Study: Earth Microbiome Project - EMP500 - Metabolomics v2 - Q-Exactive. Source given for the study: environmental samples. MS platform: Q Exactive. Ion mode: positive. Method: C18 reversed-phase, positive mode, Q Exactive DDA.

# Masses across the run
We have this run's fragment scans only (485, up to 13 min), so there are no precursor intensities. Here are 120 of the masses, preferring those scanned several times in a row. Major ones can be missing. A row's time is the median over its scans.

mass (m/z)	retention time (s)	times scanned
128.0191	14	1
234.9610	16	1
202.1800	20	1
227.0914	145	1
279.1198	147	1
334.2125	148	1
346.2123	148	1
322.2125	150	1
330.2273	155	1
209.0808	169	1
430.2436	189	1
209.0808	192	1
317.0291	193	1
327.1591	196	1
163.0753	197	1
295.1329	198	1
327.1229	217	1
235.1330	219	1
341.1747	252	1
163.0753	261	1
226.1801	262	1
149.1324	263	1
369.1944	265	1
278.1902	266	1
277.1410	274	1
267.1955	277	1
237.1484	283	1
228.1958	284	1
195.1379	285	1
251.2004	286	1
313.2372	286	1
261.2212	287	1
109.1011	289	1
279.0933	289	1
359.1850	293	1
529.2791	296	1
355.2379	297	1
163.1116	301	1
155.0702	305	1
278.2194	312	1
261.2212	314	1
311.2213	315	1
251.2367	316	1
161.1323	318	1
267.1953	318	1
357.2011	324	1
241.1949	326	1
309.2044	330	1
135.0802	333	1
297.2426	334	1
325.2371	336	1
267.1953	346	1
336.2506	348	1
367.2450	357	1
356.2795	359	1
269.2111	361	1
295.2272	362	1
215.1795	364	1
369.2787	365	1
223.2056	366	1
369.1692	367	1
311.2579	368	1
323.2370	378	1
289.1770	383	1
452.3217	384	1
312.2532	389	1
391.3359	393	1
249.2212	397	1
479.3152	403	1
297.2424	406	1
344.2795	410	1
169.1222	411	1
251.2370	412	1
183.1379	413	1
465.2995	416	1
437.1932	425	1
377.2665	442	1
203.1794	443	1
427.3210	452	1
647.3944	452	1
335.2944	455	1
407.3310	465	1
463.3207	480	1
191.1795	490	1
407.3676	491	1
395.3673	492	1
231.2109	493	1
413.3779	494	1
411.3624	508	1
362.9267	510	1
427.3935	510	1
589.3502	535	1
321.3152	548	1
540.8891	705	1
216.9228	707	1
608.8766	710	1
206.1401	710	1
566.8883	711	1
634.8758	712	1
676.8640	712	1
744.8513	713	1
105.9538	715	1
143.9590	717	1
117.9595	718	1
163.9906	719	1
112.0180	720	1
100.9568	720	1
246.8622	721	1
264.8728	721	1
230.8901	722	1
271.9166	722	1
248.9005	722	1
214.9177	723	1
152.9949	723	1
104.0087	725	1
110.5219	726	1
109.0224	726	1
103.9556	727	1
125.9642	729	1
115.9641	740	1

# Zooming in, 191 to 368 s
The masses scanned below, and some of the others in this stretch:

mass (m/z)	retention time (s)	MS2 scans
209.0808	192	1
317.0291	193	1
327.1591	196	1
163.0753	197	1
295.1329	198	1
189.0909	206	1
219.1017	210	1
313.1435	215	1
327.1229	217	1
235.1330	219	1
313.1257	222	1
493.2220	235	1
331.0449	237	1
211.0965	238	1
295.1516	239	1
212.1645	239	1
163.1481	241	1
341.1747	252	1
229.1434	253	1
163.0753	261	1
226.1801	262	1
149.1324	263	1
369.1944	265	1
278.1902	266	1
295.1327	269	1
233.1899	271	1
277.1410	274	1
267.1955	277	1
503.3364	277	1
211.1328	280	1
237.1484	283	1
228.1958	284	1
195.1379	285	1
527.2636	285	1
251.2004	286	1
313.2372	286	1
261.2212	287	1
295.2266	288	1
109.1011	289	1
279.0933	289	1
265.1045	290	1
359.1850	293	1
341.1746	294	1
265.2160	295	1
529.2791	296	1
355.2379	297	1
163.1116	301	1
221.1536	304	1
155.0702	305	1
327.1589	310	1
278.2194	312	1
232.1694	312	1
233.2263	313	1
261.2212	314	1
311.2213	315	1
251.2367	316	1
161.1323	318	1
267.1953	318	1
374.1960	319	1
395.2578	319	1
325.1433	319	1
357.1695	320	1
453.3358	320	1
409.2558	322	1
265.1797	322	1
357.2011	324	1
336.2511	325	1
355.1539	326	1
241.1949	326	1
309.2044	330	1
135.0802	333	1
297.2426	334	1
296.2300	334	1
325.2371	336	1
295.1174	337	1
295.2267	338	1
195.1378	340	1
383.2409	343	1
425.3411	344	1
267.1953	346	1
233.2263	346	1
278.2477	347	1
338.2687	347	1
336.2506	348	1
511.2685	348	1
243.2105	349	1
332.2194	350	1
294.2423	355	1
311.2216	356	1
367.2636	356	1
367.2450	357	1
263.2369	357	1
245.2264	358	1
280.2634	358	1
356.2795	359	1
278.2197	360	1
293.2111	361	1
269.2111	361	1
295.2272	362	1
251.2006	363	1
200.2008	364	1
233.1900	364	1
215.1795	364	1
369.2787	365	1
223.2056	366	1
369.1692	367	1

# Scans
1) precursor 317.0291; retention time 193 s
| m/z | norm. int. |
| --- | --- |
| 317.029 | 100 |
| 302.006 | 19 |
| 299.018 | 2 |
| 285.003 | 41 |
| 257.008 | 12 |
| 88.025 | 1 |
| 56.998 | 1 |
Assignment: Level 4: C15H8O8 | [M+H]+.

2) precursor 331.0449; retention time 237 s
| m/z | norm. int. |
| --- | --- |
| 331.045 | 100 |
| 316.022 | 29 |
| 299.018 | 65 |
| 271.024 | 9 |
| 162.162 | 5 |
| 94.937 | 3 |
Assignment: Composition C16H11O8+; not identified further. Confidence 0.99.
Peaks:
  m/z 331.045 C16H11O8+ precursor
  m/z 316.022 C15H8O8+•

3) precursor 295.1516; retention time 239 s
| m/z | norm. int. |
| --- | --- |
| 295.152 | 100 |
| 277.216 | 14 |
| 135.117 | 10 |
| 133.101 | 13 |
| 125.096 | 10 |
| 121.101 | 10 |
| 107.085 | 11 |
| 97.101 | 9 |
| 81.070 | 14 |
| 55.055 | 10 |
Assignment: Composition C14H24NaO5+; not identified further. This ion alone may not settle the call. Confidence 0.94.
Peaks:
  m/z 295.152 C14H24NaO5+ precursor
  m/z 135.117 C10H15+
  m/z 133.101 C10H13+
  m/z 125.096 C8H13O+
  m/z 107.085 C8H11+
  m/z 97.101 C7H13+
  m/z 81.070 C6H9+
  m/z 55.055 C4H7+

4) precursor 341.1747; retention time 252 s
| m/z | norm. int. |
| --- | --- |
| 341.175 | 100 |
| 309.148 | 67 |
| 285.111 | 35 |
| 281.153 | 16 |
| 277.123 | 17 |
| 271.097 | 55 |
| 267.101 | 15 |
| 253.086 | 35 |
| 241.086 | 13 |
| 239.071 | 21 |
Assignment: Composition C21H25O4+; not identified further. Confidence 1.00.
Peaks:
  m/z 341.175 C21H25O4+ precursor
  m/z 309.148 C20H21O3+
  m/z 285.111 C17H17O4+
  m/z 281.153 C19H21O2+
  m/z 277.123 C19H17O2+
  m/z 271.097 C16H15O4+
  m/z 267.101 C17H15O3+
  m/z 253.086 C16H13O3+
  m/z 241.086 C15H13O3+

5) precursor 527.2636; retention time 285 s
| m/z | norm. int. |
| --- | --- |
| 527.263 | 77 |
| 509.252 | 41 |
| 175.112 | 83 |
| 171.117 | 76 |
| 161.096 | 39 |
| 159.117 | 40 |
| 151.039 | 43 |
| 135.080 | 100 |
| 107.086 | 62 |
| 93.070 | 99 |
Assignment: Composition C30H39O8+; not identified further. Confidence 0.99.
Peaks:
  m/z 527.263 C30H39O8+ precursor
  m/z 175.112 C12H15O+
  m/z 171.117 C13H15+
  m/z 161.096 C11H13O+
  m/z 159.117 C12H15+
  m/z 151.039 C8H7O3+
  m/z 135.080 C9H11O+
  m/z 107.086 C8H11+
  m/z 93.070 C7H9+

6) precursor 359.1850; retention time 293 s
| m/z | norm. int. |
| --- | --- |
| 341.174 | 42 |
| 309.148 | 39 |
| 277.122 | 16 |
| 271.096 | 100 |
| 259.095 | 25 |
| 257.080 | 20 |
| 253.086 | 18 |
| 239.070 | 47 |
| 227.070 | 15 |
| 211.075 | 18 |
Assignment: [M+H]+ of C21H26O5; probably Myricanol, COc1c2cc(c(O)c1OC)CCCCC(O)CCc1ccc(O)c-2c1 or a near isomer. Confidence 0.73. Likely class: Diarylheptanoids.
Structure candidates for C21H26O5 [M+H]+, most likely first:
  0.30 Myricanol, COc1c2cc(c(O)c1OC)CCCCC(O)CCc1ccc(O)c-2c1
  0.15 COc1c2cc(c(O)c1OC)-c1cc(ccc1O)CCC(O)CCCC2
  0.03 COc1c2cc(c(OC)c1O)-c1cc(ccc1O)CCC(O)CCCC2
  0.52 something else
Peaks:
  m/z 341.174 C21H25O4+
  m/z 309.148 C20H21O3+
  m/z 277.122 C19H17O2+
  m/z 271.096 C16H15O4+
  m/z 257.080 C15H13O4+
  m/z 227.070 C14H11O3+
  m/z 211.075 C14H11O2+

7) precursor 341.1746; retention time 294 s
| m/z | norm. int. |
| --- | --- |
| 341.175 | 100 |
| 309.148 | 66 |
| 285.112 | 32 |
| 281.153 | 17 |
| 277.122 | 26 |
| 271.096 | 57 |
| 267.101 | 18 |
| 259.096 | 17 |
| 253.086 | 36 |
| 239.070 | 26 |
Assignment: Appears at about the same time as scan 6, and the two masses fit one molecule, C21H26O5, as [M+H]+ there and [M+H-H2O]+ here. That would make the ion C21H25O4+.
Peaks:
  m/z 341.175 C21H25O4+ precursor
  m/z 309.148 C20H21O3+
  m/z 285.112 C17H17O4+
  m/z 281.153 C19H21O2+
  m/z 277.122 C19H17O2+
  m/z 271.096 C16H15O4+
  m/z 267.101 C17H15O3+
  m/z 259.096 C15H15O4+
  m/z 253.086 C16H13O3+
  m/z 239.070 C15H11O3+

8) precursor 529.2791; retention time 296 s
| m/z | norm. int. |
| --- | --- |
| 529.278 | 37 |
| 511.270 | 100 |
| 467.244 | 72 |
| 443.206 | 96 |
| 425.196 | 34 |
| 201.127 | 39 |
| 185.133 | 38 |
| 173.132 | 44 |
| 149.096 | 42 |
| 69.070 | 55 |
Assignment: Composition C30H41O8+; not identified further. Confidence 0.97.
Peaks:
  m/z 529.278 C30H41O8+ precursor
  m/z 511.270 C30H39O7+
  m/z 467.244 C28H35O6+
  m/z 443.206 C25H31O7+
  m/z 425.196 C25H29O6+
  m/z 201.127 C14H17O+
  m/z 185.133 C14H17+
  m/z 173.132 C13H17+
  m/z 149.096 C10H13O+
  m/z 69.070 C5H9+

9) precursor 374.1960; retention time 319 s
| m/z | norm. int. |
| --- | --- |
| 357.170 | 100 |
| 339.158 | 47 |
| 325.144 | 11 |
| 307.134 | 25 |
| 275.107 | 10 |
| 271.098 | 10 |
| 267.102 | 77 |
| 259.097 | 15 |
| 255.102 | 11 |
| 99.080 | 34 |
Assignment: Ion C21H28NO5+, likely [M+NH4]+ of C21H24O5; structure open. Confidence 1.00. Likely class: Diarylheptanoids.
Structure candidates for C21H24O5 [M+NH4]+, most likely first:
  0.50 Myricanone, COc1c2cc(c(O)c1OC)CCCCC(=O)CCc1ccc(O)c-2c1
  0.04 COc1c2cc(c(OC)c1O)-c1cc(ccc1O)CCC(=O)CCCC2 (in silico)
  0.03 COc1c(O)cc2c(c1OC)-c1cc(ccc1O)CCC(=O)CCCC2
  0.43 something else
Peaks:
  m/z 357.170 C21H25O5+
  m/z 339.158 C21H23O4+
  m/z 325.144 C20H21O4+
  m/z 275.107 C19H15O2+
  m/z 259.097 C15H15O4+
  m/z 255.102 C16H15O3+
  m/z 99.080 C6H11O+

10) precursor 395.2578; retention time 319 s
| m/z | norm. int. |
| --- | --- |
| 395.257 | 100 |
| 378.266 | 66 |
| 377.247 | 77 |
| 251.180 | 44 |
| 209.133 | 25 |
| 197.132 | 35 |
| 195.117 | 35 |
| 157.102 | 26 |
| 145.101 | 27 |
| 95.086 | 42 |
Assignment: Best ion formula, uncertain: C26H35O3+. Confidence 0.85.
Peaks:
  m/z 395.257 C26H35O3+ precursor
  m/z 377.247 C26H33O2+
  m/z 251.180 C19H23+
  m/z 209.133 C16H17+
  m/z 197.132 C15H17+
  m/z 195.117 C15H15+
  m/z 157.102 C12H13+
  m/z 145.101 C11H13+
  m/z 95.086 C7H11+

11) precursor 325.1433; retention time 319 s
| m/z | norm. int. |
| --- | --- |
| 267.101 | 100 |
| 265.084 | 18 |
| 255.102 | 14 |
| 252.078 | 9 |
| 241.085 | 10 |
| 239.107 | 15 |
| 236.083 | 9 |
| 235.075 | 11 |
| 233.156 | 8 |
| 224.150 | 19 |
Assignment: Ion C20H21O4+, likely [M+H]+ of C20H20O4; structure open. Confidence 0.77.
Peaks:
  m/z 267.101 C17H15O3+
  m/z 255.102 C16H15O3+
  m/z 241.085 C15H13O3+
  m/z 239.107 C16H15O2+
  m/z 235.075 C16H11O2+

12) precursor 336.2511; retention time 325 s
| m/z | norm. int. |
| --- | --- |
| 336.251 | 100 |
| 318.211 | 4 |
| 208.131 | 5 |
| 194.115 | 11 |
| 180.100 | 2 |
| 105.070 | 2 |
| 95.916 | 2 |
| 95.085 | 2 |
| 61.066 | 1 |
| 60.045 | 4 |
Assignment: Best ion formula, uncertain: C18H35NNaO3+. A better scan would help confirm this. Confidence 0.84.
Structure candidates for C18H35NO3 [M+Na]+, most likely first:
  0.21 N-palmitoylglycine, CCCCCCCCCCCCCCCC(=O)NCC(=O)O
  0.79 something else
Peaks:
  m/z 336.251 C18H35NNaO3+ precursor
  m/z 208.131 C10H19NNaO2+
  m/z 194.115 C9H17NNaO2+
  m/z 180.100 C8H15NNaO2+
  m/z 105.070 C8H9+
  m/z 95.085 C7H11+
  m/z 61.066 C3H9O+
  m/z 60.045 C2H6NO+

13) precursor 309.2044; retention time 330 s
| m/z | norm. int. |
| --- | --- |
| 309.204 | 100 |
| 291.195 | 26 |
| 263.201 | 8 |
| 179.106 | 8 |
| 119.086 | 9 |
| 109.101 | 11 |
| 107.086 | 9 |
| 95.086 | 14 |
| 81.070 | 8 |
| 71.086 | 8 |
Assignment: Precursor loses H2O to 291.195. By mass alone: 119.086 C9H11+, 109.101 C8H13+, 107.086 C8H11+, 95.086 C7H11+, 81.070 C6H9+, 71.086 C5H11+. No formula scored well. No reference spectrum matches.

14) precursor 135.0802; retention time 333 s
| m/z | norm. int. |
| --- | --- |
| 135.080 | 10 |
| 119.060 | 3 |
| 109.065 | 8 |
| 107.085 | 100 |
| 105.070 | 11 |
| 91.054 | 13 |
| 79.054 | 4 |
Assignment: Ion C9H11O+, likely [M+H]+ of C9H10O; structure open. Confidence 0.88. Likely class: Benzene and substituted derivatives.
Structure candidates for C9H10O [M+H]+, most likely first:
  0.15 3,4-Dimethylbenzaldehyde, Cc1ccc(C=O)cc1C
  0.07 2,4-Dimethylbenzaldehyde, Cc1ccc(C=O)c(C)c1
  0.04 3,5-Dimethylbenzaldehyde, Cc1cc(C)cc(C=O)c1
  0.74 something else
Peaks:
  m/z 135.080 C9H11O+ precursor
  m/z 109.065 C7H9O+
  m/z 107.085 C8H11+
  m/z 105.070 C8H9+
  m/z 91.054 C7H7+

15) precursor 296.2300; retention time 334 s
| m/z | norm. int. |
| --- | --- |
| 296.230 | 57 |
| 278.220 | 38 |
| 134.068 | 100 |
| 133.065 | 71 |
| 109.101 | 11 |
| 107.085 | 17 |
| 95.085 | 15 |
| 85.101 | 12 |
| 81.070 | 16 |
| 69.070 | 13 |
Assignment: Best ion formula, uncertain: C18H31O3+. The selected precursor is its M+1 isotope peak.

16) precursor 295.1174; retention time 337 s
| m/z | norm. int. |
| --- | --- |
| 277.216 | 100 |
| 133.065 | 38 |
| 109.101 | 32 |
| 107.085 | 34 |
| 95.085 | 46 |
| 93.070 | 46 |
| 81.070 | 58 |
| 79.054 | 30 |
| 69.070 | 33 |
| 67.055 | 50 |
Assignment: Composition C15H19O6+; not identified further. Confidence 0.95.
Peaks:
  m/z 133.065 C9H9O+
  m/z 109.101 C8H13+
  m/z 107.085 C8H11+
  m/z 95.085 C7H11+
  m/z 93.070 C7H9+
  m/z 81.070 C6H9+
  m/z 79.054 C6H7+
  m/z 69.070 C5H9+
  m/z 67.055 C5H7+

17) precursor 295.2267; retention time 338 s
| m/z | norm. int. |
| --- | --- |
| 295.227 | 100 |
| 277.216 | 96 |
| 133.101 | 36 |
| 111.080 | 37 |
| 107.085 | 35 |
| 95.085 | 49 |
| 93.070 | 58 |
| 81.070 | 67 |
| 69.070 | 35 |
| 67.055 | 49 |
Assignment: Composition C18H31O3+; not identified further. Confidence 1.00.
Peaks:
  m/z 295.227 C18H31O3+ precursor
  m/z 277.216 C18H29O2+
  m/z 133.101 C10H13+
  m/z 111.080 C7H11O+
  m/z 107.085 C8H11+
  m/z 95.085 C7H11+
  m/z 93.070 C7H9+
  m/z 81.070 C6H9+
  m/z 69.070 C5H9+
  m/z 67.055 C5H7+

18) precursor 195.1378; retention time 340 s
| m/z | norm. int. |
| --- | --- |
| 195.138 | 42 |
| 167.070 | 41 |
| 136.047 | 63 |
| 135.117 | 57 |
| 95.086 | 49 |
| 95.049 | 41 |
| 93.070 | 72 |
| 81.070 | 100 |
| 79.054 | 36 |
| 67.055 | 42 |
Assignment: Composition C12H19O2+; not identified further. Confidence 1.00.
Peaks:
  m/z 195.138 C12H19O2+ precursor
  m/z 135.117 C10H15+
  m/z 95.086 C7H11+
  m/z 95.049 C6H7O+
  m/z 93.070 C7H9+
  m/z 81.070 C6H9+
  m/z 79.054 C6H7+
  m/z 67.055 C5H7+

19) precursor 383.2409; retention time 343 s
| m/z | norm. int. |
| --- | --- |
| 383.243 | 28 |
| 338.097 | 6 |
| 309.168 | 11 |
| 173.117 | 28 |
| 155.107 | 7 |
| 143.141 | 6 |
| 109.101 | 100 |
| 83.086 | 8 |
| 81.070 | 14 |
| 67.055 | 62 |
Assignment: Ion C19H36NaO6+, likely [M+Na]+ of C19H36O6; structure open. A better scan would help confirm this. Confidence 0.75.
Peaks:
  m/z 383.243 C19H36NaO6+ precursor
  m/z 173.117 C9H17O3+
  m/z 155.107 C9H15O2+
  m/z 109.101 C8H13+
  m/z 83.086 C6H11+
  m/z 81.070 C6H9+
  m/z 67.055 C5H7+

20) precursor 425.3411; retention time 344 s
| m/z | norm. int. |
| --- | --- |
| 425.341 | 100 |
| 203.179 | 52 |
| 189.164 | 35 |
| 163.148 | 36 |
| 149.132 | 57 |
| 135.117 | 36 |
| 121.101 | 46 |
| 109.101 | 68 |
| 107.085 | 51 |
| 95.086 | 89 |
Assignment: Composition C29H45O2+; not identified further. Confidence 1.00.
Peaks:
  m/z 425.341 C29H45O2+ precursor
  m/z 203.179 C15H23+
  m/z 189.164 C14H21+
  m/z 163.148 C12H19+
  m/z 149.132 C11H17+
  m/z 135.117 C10H15+
  m/z 109.101 C8H13+
  m/z 107.085 C8H11+
  m/z 95.086 C7H11+

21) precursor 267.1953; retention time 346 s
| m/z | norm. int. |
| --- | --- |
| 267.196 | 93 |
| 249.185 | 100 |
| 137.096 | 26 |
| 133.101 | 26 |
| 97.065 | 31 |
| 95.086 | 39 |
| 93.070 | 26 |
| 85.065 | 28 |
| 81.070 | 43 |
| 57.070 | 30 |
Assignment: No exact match. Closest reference: FA 18:2;O3 ([M+H-2H2O]+ 293.2111), shifted by -26.0157 (-C2H2). (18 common, 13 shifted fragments) Ion formula C16H27O3+. The formula is firmer than the structure.
Peaks:
  m/z 267.196 C16H27O3+ precursor
  m/z 249.185 C16H25O2+
  m/z 137.096 C9H13O+
  m/z 133.101 C10H13+
  m/z 97.065 C6H9O+
  m/z 95.086 C7H11+
  m/z 93.070 C7H9+
  m/z 81.070 C6H9+
  m/z 57.070 C4H9+

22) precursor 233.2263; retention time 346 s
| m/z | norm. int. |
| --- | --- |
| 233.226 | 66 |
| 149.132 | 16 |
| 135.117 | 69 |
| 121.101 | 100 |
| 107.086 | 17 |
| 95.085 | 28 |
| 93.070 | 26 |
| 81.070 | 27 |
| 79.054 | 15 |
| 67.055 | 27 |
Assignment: Composition C17H29+; not identified further. Confidence 1.00.
Peaks:
  m/z 233.226 C17H29+ precursor
  m/z 149.132 C11H17+
  m/z 135.117 C10H15+
  m/z 107.086 C8H11+
  m/z 95.085 C7H11+
  m/z 93.070 C7H9+
  m/z 81.070 C6H9+
  m/z 79.054 C6H7+
  m/z 67.055 C5H7+

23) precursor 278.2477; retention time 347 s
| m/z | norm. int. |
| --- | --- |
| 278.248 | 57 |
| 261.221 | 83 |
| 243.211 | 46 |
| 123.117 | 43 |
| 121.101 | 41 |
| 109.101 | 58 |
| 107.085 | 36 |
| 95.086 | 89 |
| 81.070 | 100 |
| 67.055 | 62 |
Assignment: Composition C18H32NO+; not identified further. Confidence 0.96.
Peaks:
  m/z 278.248 C18H32NO+ precursor
  m/z 261.221 C18H29O+
  m/z 243.211 C18H27+
  m/z 123.117 C9H15+
  m/z 109.101 C8H13+
  m/z 107.085 C8H11+
  m/z 95.086 C7H11+
  m/z 81.070 C6H9+
  m/z 67.055 C5H7+

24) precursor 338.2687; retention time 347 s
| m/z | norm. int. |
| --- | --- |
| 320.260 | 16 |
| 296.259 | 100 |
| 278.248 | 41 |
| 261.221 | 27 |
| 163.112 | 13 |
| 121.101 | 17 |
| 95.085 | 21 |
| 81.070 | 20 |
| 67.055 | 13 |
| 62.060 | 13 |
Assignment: Composition C20H36NO3+; not identified further. Confidence 0.99.
Structure candidates for C20H35NO3 [M+H]+, most likely first:
  0.25 2-acetamidooctadeca-9,12-dienoic acid, CCCCCC=CCC=CCCCCCCC(NC(C)=O)C(=O)O
  0.12 [(2S,3R,11E)-2-acetamidohexadeca-11,15-dien-3-yl] acetate, C=CCCC=CCCCCCCCC(OC(C)=O)C(C)NC(C)=O
  0.03 CC(=O)NCCCCCC=CCC=CCCCCCCCC(=O)O (in silico)
  0.60 something else
Peaks:
  m/z 296.259 C18H34NO2+
  m/z 278.248 C18H32NO+
  m/z 261.221 C18H29O+
  m/z 163.112 C11H15O+
  m/z 95.085 C7H11+
  m/z 81.070 C6H9+
  m/z 67.055 C5H7+
  m/z 62.060 C2H8NO+

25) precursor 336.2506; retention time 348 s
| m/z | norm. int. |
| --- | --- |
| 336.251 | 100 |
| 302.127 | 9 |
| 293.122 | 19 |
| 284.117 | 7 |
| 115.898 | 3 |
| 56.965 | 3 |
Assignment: Best ion formula, uncertain: C18H35NNaO3+. This ion alone may not settle the call.

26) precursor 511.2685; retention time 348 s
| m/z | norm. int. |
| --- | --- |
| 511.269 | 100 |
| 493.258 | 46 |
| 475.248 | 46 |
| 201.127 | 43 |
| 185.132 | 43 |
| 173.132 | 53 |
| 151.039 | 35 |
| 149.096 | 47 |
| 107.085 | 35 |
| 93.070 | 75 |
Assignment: Best ion formula, uncertain: C30H39O7+. Confidence 0.66.
Peaks:
  m/z 511.269 C30H39O7+ precursor
  m/z 493.258 C30H37O6+
  m/z 475.248 C30H35O5+
  m/z 201.127 C14H17O+
  m/z 185.132 C14H17+
  m/z 173.132 C13H17+
  m/z 151.039 C8H7O3+
  m/z 149.096 C10H13O+
  m/z 107.085 C8H11+
  m/z 93.070 C7H9+

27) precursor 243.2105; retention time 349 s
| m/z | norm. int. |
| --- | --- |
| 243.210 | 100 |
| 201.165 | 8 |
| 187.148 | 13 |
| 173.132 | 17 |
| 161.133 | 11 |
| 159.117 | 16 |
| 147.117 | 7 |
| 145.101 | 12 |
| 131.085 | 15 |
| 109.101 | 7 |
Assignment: Composition C18H27+; not identified further. May be an in-source fragment. Confidence 1.00.
Peaks:
  m/z 243.210 C18H27+ precursor
  m/z 187.148 C14H19+
  m/z 173.132 C13H17+
  m/z 161.133 C12H17+
  m/z 159.117 C12H15+
  m/z 147.117 C11H15+
  m/z 145.101 C11H13+
  m/z 131.085 C10H11+
  m/z 109.101 C8H13+

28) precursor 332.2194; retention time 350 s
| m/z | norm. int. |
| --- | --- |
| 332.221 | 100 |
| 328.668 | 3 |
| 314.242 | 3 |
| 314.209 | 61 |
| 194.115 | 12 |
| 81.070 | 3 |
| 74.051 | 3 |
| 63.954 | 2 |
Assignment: Best ion formula, uncertain: C18H31NNaO3+. Confidence 0.82.
Peaks:
  m/z 332.221 C18H31NNaO3+ precursor
  m/z 314.209 C18H29NNaO2+
  m/z 194.115 C9H17NNaO2+
  m/z 81.070 C6H9+

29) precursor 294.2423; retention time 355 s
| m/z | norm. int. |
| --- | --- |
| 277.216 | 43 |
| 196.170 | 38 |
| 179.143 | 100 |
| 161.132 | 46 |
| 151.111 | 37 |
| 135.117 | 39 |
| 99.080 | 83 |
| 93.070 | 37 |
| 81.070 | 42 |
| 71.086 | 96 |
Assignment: Tentatively the lipid FA 18:3;O amide (C18H31NO2, [M+H]+). Confidence 0.52.
Peaks:
  m/z 277.216 C18H29O2+
  m/z 196.170 C12H22NO+
  m/z 179.143 C12H19O+
  m/z 161.132 C12H17+
  m/z 151.111 C10H15O+
  m/z 135.117 C10H15+
  m/z 99.080 C6H11O+
  m/z 93.070 C7H9+
  m/z 81.070 C6H9+
  m/z 71.086 C5H11+

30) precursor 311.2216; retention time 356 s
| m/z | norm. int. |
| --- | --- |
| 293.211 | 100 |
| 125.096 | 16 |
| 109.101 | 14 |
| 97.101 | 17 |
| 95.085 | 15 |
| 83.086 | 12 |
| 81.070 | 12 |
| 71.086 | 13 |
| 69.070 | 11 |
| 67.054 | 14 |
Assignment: Composition C18H31O4+; not identified further. Confidence 1.00.
Peaks:
  m/z 293.211 C18H29O3+
  m/z 125.096 C8H13O+
  m/z 109.101 C8H13+
  m/z 97.101 C7H13+
  m/z 95.085 C7H11+
  m/z 83.086 C6H11+
  m/z 81.070 C6H9+
  m/z 71.086 C5H11+
  m/z 69.070 C5H9+
  m/z 67.054 C5H7+

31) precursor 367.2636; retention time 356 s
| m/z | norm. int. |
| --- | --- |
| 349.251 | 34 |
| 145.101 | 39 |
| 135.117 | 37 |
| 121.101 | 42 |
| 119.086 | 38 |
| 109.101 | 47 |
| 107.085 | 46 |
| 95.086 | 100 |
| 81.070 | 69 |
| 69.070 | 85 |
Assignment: Best ion formula, uncertain: C25H35O2+. Confidence 0.71. Likely class: Prenol lipids.
Peaks:
  m/z 145.101 C11H13+
  m/z 135.117 C10H15+
  m/z 119.086 C9H11+
  m/z 109.101 C8H13+
  m/z 107.085 C8H11+
  m/z 95.086 C7H11+
  m/z 81.070 C6H9+
  m/z 69.070 C5H9+

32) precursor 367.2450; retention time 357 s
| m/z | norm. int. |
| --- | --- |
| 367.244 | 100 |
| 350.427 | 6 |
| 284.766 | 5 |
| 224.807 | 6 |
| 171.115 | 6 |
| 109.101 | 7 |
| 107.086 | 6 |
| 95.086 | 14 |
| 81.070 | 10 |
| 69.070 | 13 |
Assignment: Best ion formula, uncertain: C19H36NaO5+. This ion alone may not settle the call. Confidence 0.56.
Peaks:
  m/z 367.244 C19H36NaO5+ precursor
  m/z 109.101 C8H13+
  m/z 107.086 C8H11+
  m/z 95.086 C7H11+
  m/z 81.070 C6H9+
  m/z 69.070 C5H9+

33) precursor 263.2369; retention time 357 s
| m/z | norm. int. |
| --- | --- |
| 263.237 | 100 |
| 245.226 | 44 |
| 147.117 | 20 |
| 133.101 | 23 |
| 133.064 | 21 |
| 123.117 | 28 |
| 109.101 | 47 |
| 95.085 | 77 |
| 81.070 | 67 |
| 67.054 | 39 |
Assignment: Composition C18H31O+; not identified further. Confidence 1.00. Likely class: Fatty Acyls.
Peaks:
  m/z 263.237 C18H31O+ precursor
  m/z 245.226 C18H29+
  m/z 147.117 C11H15+
  m/z 133.101 C10H13+
  m/z 123.117 C9H15+
  m/z 109.101 C8H13+
  m/z 95.085 C7H11+
  m/z 81.070 C6H9+
  m/z 67.054 C5H7+

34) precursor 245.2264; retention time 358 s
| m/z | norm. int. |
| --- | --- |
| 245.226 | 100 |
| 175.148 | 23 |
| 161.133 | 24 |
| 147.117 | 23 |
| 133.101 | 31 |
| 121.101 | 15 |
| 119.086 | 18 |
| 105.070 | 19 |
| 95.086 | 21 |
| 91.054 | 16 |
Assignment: Composition C18H29+; not identified further. Confidence 1.00.
Peaks:
  m/z 245.226 C18H29+ precursor
  m/z 175.148 C13H19+
  m/z 161.133 C12H17+
  m/z 147.117 C11H15+
  m/z 133.101 C10H13+
  m/z 119.086 C9H11+
  m/z 105.070 C8H9+
  m/z 95.086 C7H11+
  m/z 91.054 C7H7+

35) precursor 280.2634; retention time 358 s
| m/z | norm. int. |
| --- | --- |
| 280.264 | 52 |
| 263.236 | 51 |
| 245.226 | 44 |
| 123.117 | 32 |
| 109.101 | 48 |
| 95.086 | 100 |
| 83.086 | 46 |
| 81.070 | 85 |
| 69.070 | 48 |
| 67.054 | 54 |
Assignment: Composition C18H34NO+; not identified further. Confidence 1.00. Likely class: Fatty Acyls.
Peaks:
  m/z 280.264 C18H34NO+ precursor
  m/z 263.236 C18H31O+
  m/z 245.226 C18H29+
  m/z 123.117 C9H15+
  m/z 109.101 C8H13+
  m/z 95.086 C7H11+
  m/z 83.086 C6H11+
  m/z 81.070 C6H9+
  m/z 69.070 C5H9+
  m/z 67.054 C5H7+

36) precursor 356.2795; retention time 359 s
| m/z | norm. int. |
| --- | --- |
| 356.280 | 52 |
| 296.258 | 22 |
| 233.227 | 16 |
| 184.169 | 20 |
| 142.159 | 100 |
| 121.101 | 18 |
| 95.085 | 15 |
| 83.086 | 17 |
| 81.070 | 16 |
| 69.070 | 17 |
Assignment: Ion C20H38NO4+, likely [M+H]+ of C20H37NO4; structure open. Confidence 0.76.
Peaks:
  m/z 356.280 C20H38NO4+ precursor
  m/z 296.258 C18H34NO2+
  m/z 233.227 C17H29+
  m/z 184.169 C11H22NO+
  m/z 142.159 C9H20N+
  m/z 95.085 C7H11+
  m/z 83.086 C6H11+
  m/z 81.070 C6H9+
  m/z 69.070 C5H9+

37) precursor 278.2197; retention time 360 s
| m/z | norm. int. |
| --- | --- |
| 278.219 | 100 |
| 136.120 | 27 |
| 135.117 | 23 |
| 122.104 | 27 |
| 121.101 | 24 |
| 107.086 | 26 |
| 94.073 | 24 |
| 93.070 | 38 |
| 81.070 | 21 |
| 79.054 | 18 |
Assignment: Composition C18H29O2+; not identified further. Confidence 0.98. Likely class: Fatty Acyls. The selected precursor is its M+1 isotope peak.

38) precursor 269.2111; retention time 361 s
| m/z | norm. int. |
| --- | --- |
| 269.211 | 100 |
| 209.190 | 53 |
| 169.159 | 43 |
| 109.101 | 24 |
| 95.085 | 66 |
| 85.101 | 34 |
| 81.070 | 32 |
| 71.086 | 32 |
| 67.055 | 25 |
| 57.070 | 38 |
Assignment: Composition C16H29O3+; not identified further. Confidence 1.00.
Peaks:
  m/z 269.211 C16H29O3+ precursor
  m/z 209.190 C14H25O+
  m/z 169.159 C11H21O+
  m/z 109.101 C8H13+
  m/z 95.085 C7H11+
  m/z 85.101 C6H13+
  m/z 81.070 C6H9+
  m/z 71.086 C5H11+
  m/z 67.055 C5H7+
  m/z 57.070 C4H9+

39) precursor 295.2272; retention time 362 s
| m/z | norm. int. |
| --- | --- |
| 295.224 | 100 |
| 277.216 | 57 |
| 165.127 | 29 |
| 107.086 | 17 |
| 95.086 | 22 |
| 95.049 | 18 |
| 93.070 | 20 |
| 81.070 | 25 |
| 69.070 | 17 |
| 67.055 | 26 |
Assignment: [M+H]+ of FA 18:3;O, C18H30O3; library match, given at the level the spectrum supports. (fatty acid).
Peaks:
  m/z 295.224 C18H31O3+ precursor
  m/z 277.216 C18H29O2+
  m/z 165.127 C11H17O+
  m/z 107.086 C8H11+
  m/z 95.086 C7H11+
  m/z 95.049 C6H7O+
  m/z 93.070 C7H9+
  m/z 81.070 C6H9+
  m/z 69.070 C5H9+
  m/z 67.055 C5H7+

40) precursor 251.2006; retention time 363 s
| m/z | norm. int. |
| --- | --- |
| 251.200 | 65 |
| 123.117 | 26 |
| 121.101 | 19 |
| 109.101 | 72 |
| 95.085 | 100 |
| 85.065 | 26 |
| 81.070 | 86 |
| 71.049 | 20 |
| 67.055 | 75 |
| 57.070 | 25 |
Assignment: Composition C16H27O2+; not identified further. Confidence 1.00. Likely class: Fatty Acyls.
Peaks:
  m/z 251.200 C16H27O2+ precursor
  m/z 123.117 C9H15+
  m/z 109.101 C8H13+
  m/z 95.085 C7H11+
  m/z 85.065 C5H9O+
  m/z 81.070 C6H9+
  m/z 71.049 C4H7O+
  m/z 67.055 C5H7+
  m/z 57.070 C4H9+

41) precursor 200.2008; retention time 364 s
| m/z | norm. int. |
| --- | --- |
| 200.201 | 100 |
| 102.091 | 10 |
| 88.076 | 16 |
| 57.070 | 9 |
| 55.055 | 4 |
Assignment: Ion C12H26NO+, likely [M+H]+ of C12H25NO; structure open. Confidence 0.97.
Structure candidates for C12H25NO [M+H]+, most likely first:
  0.39 Dodecanamide, CCCCCCCCCCCC(N)=O
  0.61 something else
Peaks:
  m/z 200.201 C12H26NO+ precursor
  m/z 102.091 C5H12NO+
  m/z 88.076 C4H10NO+
  m/z 57.070 C4H9+
  m/z 55.055 C4H7+

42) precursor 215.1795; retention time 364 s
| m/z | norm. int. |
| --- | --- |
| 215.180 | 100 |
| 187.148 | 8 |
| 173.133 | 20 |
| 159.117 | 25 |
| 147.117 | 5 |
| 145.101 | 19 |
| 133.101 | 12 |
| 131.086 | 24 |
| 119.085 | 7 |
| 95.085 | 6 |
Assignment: Composition C16H23+; not identified further. Confidence 1.00.
Peaks:
  m/z 215.180 C16H23+ precursor
  m/z 187.148 C14H19+
  m/z 173.133 C13H17+
  m/z 159.117 C12H15+
  m/z 147.117 C11H15+
  m/z 145.101 C11H13+
  m/z 133.101 C10H13+
  m/z 131.086 C10H11+
  m/z 119.085 C9H11+
  m/z 95.085 C7H11+

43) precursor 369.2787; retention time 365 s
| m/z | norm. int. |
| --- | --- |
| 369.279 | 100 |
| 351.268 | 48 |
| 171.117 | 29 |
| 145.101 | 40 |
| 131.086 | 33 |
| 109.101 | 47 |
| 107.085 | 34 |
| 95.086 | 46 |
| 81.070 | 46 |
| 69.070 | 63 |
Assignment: Composition C25H37O2+; not identified further. Confidence 1.00.
Peaks:
  m/z 369.279 C25H37O2+ precursor
  m/z 351.268 C25H35O+
  m/z 171.117 C13H15+
  m/z 145.101 C11H13+
  m/z 131.086 C10H11+
  m/z 109.101 C8H13+
  m/z 107.085 C8H11+
  m/z 95.086 C7H11+
  m/z 81.070 C6H9+
  m/z 69.070 C5H9+

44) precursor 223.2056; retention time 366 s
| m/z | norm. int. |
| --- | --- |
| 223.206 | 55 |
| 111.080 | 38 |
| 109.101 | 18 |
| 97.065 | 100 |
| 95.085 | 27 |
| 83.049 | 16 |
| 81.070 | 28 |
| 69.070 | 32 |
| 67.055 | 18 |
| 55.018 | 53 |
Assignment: Ion C15H27O+, likely [M+H]+ of C15H26O; structure open. Confidence 0.85.
Peaks:
  m/z 223.206 C15H27O+ precursor
  m/z 111.080 C7H11O+
  m/z 109.101 C8H13+
  m/z 97.065 C6H9O+
  m/z 95.085 C7H11+
  m/z 83.049 C5H7O+
  m/z 81.070 C6H9+
  m/z 69.070 C5H9+
  m/z 67.055 C5H7+
  m/z 55.018 C3H3O+

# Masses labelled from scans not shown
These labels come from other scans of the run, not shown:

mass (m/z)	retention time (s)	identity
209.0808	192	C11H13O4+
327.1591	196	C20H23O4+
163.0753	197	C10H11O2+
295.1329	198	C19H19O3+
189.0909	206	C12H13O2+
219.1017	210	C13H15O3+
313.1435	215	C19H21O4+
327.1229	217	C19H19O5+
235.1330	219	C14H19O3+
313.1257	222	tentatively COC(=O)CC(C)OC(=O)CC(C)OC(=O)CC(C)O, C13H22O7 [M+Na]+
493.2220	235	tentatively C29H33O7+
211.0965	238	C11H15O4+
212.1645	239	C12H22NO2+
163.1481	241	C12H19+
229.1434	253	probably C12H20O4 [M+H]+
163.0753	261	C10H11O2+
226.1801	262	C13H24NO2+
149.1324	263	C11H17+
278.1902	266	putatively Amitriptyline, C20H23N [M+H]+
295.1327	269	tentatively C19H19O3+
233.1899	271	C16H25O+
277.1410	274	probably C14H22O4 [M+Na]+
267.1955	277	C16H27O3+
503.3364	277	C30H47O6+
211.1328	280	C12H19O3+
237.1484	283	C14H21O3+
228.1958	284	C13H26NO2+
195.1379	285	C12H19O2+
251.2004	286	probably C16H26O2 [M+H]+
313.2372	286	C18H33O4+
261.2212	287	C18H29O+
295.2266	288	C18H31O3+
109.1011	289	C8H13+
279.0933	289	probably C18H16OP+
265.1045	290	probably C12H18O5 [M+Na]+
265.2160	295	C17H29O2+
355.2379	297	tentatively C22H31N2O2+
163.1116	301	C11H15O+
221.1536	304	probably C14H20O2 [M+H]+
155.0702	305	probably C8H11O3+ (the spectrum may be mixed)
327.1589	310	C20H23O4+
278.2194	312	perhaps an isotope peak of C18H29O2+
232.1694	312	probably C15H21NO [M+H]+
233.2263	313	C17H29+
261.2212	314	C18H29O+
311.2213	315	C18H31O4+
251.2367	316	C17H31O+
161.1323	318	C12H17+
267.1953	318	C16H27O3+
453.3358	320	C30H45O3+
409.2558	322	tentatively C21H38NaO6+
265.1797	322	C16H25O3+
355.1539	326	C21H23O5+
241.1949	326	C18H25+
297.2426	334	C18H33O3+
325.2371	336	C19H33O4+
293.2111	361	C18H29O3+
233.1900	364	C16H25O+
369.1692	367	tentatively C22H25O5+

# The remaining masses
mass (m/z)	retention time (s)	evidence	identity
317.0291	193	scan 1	probably C15H8O8 [M+H]+
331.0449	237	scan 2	C16H11O8+
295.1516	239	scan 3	probably C14H24NaO5+
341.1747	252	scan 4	C21H25O4+
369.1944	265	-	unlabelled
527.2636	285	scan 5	C30H39O8+
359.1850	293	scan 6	likely Myricanol or an isomer, C21H26O5 [M+H]+
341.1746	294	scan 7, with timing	probably [M+H-H2O]+ of the molecule that gives 359.1850 (likely Myricanol or an isomer)
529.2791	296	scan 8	C30H41O8+
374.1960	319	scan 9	probably C21H24O5 [M+NH4]+
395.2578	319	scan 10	tentatively C26H35O3+
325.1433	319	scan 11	probably C20H20O4 [M+H]+
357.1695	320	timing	probably [M+H]+ of the molecule that gives 374.1960 (C21H24O5)
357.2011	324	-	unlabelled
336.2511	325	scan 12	tentatively C18H35NNaO3+
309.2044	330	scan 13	unlabelled
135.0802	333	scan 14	probably C9H10O [M+H]+
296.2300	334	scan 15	perhaps an isotope peak of C18H31O3+
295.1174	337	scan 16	C15H19O6+
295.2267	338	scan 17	C18H31O3+
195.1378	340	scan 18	C12H19O2+
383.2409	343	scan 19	probably C19H36O6 [M+Na]+
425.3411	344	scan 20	C29H45O2+
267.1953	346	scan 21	C16H27O3+
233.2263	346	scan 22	C17H29+
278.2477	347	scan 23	C18H32NO+
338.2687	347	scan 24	C20H36NO3+
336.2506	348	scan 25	tentatively C18H35NNaO3+
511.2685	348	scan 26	tentatively C30H39O7+
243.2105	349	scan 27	C18H27+
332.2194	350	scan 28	tentatively C18H31NNaO3+
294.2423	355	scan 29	tentatively FA 18:3;O amide, C18H31NO2 [M+H]+
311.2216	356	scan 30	C18H31O4+
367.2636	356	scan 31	tentatively C25H35O2+
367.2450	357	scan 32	tentatively C19H36NaO5+
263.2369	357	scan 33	C18H31O+
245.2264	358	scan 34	C18H29+
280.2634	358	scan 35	C18H34NO+
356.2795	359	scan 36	probably C20H37NO4 [M+H]+
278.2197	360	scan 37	perhaps an isotope peak of C18H29O2+
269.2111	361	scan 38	C16H29O3+
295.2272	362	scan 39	putatively FA 18:3;O, C18H30O3 [M+H]+
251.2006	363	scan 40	C16H27O2+
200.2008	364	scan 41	probably C12H25NO [M+H]+
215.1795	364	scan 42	C16H23+
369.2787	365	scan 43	C25H37O2+
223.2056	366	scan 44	probably C15H26O [M+H]+

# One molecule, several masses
- At 293 s, 2 masses probably come from one molecule, likely Myricanol or an isomer (C21H26O5): 359.1850 [M+H]+ and 341.1746 [M+H-H2O]+.
- At 319 s, 2 masses probably come from one molecule, C21H24O5: 374.1960 [M+NH4]+ and 357.1695 [M+H]+.